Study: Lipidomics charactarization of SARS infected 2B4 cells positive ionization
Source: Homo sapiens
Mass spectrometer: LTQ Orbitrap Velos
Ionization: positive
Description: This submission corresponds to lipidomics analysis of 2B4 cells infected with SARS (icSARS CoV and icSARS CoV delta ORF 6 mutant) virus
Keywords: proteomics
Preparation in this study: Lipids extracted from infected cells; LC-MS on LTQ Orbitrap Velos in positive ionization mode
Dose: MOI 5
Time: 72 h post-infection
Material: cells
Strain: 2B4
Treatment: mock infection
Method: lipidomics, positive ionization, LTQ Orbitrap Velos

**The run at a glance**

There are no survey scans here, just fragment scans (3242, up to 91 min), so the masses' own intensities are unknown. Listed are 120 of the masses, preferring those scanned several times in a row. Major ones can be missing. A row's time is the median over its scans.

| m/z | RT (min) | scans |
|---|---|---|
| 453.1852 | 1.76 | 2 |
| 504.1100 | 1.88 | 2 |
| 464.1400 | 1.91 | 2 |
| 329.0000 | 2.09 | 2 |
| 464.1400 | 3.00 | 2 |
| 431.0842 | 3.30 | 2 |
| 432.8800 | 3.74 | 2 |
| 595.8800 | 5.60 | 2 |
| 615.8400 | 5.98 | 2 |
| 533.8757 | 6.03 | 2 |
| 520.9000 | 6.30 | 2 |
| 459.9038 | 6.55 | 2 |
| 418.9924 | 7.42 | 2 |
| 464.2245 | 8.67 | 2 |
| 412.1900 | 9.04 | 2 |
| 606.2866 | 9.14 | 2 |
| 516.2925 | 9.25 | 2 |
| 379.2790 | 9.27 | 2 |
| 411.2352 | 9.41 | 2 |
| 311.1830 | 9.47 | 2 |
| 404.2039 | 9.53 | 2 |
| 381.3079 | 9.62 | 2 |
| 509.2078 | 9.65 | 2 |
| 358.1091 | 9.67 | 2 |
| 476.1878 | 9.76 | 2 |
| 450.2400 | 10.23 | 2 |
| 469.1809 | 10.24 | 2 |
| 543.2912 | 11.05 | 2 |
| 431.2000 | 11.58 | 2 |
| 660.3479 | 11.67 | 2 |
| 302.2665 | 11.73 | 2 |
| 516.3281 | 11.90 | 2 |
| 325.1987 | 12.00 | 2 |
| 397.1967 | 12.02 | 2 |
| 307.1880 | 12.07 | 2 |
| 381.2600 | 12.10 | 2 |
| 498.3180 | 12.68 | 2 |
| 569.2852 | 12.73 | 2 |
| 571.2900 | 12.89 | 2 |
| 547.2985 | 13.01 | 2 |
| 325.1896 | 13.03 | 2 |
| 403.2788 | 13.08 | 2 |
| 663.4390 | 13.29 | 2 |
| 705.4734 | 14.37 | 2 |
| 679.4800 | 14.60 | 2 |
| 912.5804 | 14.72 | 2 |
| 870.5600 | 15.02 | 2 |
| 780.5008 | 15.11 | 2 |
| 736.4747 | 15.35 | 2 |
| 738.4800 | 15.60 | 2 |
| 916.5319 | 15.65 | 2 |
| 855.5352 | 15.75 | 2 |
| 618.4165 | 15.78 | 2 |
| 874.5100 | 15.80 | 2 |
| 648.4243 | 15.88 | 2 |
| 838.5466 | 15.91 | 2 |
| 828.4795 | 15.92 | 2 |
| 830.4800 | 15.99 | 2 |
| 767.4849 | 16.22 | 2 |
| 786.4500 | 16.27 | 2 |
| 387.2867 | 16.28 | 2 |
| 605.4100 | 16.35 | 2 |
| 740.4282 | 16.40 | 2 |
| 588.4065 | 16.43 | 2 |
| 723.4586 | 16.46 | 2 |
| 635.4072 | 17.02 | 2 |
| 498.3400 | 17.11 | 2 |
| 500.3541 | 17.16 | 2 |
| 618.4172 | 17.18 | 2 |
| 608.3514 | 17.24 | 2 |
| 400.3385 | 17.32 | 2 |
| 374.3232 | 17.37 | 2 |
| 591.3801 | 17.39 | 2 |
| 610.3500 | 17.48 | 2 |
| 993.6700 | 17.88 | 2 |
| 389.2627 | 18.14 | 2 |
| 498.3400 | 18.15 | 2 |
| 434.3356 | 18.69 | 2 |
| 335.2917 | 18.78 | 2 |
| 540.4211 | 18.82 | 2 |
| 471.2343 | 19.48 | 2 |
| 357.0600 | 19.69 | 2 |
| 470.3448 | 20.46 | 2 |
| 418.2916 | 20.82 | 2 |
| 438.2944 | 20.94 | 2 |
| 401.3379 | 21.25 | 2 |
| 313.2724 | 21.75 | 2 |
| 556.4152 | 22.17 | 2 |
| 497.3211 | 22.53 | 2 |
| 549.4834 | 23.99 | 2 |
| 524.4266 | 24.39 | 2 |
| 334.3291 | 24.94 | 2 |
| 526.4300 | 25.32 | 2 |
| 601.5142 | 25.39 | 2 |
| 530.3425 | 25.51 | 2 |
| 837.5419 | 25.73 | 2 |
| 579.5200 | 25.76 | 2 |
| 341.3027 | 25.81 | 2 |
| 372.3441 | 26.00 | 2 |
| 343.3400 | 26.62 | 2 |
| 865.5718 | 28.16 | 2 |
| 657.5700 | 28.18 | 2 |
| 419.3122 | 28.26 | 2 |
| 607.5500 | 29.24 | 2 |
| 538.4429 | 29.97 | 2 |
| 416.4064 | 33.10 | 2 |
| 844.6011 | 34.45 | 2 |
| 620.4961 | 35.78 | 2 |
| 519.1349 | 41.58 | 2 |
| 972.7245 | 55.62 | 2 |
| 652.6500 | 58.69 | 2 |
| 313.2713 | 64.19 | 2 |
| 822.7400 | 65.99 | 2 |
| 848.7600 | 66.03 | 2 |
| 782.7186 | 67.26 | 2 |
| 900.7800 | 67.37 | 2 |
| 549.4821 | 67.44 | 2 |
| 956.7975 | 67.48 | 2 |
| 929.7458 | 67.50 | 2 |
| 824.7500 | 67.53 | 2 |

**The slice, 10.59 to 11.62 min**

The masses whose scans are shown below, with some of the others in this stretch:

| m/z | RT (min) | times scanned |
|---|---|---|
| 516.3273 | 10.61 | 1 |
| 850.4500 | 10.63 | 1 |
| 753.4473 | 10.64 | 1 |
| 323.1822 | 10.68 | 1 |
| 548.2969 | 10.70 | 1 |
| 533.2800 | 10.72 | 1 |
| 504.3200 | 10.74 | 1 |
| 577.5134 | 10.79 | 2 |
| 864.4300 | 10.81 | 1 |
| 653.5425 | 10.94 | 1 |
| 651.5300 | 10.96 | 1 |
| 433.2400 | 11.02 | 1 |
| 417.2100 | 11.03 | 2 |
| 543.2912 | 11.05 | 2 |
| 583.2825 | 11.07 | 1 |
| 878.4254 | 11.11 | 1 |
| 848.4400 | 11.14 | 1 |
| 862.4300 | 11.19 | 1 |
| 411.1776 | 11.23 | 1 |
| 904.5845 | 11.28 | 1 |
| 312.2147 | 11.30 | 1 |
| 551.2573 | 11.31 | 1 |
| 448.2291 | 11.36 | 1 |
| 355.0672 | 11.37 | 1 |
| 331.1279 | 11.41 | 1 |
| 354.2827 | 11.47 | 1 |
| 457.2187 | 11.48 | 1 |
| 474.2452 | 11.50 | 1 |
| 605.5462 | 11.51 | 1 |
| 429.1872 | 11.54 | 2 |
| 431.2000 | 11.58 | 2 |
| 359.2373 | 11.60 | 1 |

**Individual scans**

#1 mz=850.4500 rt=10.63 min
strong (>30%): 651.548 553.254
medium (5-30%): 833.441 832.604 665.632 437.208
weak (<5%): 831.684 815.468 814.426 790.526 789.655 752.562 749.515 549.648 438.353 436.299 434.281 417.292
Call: Best ion formula, uncertain: C42H69NNaO15+. A better scan would help confirm this. Much of the strong signal is not assigned to this ion.

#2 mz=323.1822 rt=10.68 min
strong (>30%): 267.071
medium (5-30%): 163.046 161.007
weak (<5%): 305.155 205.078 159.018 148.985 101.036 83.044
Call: Best ion formula, uncertain: C18H27O5+. A better scan would help confirm this. Much of the strong signal is not assigned to this ion.

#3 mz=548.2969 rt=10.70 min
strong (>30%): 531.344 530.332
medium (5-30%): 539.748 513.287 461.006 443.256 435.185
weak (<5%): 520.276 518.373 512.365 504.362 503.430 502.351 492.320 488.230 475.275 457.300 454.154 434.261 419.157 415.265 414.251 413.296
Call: Best ion formula, uncertain: C33H42NO6+. A better scan would help confirm this. Much of the strong signal is not assigned to this ion.

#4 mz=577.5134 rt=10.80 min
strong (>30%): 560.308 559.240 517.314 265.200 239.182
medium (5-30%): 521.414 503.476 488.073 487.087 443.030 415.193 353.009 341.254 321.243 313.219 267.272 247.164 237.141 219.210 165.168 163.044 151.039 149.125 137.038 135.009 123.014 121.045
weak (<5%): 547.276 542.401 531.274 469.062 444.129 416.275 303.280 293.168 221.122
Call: The ion is C37H69O4+. A better scan would help confirm this.

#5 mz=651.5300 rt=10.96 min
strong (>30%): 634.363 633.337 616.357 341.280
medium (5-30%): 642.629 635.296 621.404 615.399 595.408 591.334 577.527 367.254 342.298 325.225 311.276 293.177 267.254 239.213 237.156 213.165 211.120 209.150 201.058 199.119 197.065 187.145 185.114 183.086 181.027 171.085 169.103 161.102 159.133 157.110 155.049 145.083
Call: Best ion formula, uncertain: C43H71O4+.

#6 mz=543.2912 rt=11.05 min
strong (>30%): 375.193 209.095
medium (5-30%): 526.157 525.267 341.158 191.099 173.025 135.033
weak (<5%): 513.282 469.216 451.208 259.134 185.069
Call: Best ion formula, uncertain: C31H43O8+. A better scan would help confirm this.
Peak formulas, by exact mass:
209.095 = C15H13O+
341.158 = C17H25O7+

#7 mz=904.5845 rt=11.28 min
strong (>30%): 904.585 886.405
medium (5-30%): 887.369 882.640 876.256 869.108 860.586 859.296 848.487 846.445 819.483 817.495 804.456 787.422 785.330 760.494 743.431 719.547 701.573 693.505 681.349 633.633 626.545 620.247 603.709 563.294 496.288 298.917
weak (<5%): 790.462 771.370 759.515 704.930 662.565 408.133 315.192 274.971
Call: Best ion formula, uncertain: C47H87NO13P+. A better scan would help confirm this.

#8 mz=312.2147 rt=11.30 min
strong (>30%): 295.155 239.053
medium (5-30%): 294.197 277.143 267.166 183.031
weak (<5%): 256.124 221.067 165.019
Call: The ion is C17H30NO4+. A better scan would help confirm this. Much of the strong signal is not assigned to this ion.

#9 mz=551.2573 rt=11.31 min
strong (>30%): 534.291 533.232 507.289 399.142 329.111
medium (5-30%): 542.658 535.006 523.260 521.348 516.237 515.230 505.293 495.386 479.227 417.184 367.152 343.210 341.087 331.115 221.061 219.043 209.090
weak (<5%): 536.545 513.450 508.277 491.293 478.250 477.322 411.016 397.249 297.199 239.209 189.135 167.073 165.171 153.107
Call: Best ion formula, uncertain: C30H40NaO8+. A better scan would help confirm this.

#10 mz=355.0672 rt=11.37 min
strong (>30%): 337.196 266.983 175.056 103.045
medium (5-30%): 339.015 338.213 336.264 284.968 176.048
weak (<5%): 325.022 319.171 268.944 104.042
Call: Reads as siloxane background ion. A better scan would help confirm this.

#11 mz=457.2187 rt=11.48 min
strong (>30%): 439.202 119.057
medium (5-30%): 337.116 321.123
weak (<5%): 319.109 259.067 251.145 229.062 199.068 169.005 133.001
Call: Best ion formula, uncertain: C26H33O7+. This ion alone may not settle the call. Much of the strong signal is not assigned to this ion.

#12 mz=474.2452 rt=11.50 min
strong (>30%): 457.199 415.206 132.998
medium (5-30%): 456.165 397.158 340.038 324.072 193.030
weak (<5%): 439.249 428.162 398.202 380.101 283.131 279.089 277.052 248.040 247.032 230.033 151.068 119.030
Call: Best ion formula, uncertain: C26H36NO7+. A better scan would help confirm this. Much of the strong signal is not assigned to this ion.

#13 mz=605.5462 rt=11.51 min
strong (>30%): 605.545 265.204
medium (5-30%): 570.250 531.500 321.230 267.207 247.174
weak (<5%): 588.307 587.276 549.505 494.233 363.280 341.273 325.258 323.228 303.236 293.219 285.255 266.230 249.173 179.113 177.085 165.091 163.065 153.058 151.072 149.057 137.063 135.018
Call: Best ion formula, uncertain: C39H73O4+. A better scan would help confirm this.

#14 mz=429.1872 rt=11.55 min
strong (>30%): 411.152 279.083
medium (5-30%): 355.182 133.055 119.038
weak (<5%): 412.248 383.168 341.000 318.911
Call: Best ion formula, uncertain: C24H29O7+. A better scan would help confirm this. Much of the strong signal is not assigned to this ion.

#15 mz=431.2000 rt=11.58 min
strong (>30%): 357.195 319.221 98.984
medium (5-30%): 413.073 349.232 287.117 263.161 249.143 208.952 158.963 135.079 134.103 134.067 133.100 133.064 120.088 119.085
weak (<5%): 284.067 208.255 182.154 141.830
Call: Best ion formula, uncertain: C22H32NaO7+. A better scan would help confirm this.
Peak formulas, by exact mass:
119.085 = C9H11+
133.064 = C9H9O+
133.100 = C10H13+
135.079 = C9H11O+
249.143 = C13H22NaO3+

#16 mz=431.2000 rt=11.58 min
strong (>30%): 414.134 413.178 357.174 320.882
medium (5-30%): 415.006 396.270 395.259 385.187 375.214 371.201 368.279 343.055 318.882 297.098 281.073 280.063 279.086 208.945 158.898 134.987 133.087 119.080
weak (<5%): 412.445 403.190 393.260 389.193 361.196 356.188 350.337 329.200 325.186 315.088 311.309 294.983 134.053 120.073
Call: Best ion formula, uncertain: C22H32NaO7+. A better scan would help confirm this. Much of the strong signal is not assigned to this ion.

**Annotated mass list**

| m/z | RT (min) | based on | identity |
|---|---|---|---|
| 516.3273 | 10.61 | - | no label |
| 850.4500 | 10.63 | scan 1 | tentatively C42H69NNaO15+ (the spectrum may be mixed) |
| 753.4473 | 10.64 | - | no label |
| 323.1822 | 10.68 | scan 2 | tentatively C18H27O5+ (the spectrum may be mixed) |
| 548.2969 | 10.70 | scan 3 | tentatively C33H42NO6+ (the spectrum may be mixed) |
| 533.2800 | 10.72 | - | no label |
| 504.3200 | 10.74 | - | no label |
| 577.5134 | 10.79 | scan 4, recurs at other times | probably C37H69O4+ (perhaps background, or a peak's tail) |
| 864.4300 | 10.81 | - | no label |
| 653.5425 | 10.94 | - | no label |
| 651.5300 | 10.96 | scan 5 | tentatively C43H71O4+ |
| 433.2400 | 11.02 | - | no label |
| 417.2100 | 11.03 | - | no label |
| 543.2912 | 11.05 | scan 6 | tentatively C31H43O8+ |
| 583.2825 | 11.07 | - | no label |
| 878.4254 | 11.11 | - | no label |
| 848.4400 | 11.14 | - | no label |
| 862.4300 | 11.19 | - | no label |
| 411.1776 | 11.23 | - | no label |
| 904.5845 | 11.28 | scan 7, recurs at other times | tentatively C47H87NO13P+ (perhaps background, or a peak's tail) |
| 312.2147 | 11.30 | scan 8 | probably C17H30NO4+ (the spectrum may be mixed) |
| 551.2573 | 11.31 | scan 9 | tentatively C30H40NaO8+ |
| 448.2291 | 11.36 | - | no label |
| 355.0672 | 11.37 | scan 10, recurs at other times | probably a siloxane background ion (perhaps background, or a peak's tail) |
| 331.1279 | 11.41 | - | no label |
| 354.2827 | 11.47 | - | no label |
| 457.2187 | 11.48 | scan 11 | tentatively C26H33O7+ (the spectrum may be mixed) |
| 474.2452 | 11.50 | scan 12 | tentatively C26H36NO7+ (the spectrum may be mixed) |
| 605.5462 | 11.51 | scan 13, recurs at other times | tentatively C39H73O4+ (perhaps background, or a peak's tail) |
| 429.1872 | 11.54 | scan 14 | tentatively C24H29O7+ (the spectrum may be mixed) |
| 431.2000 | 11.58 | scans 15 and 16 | tentatively C22H32NaO7+ |
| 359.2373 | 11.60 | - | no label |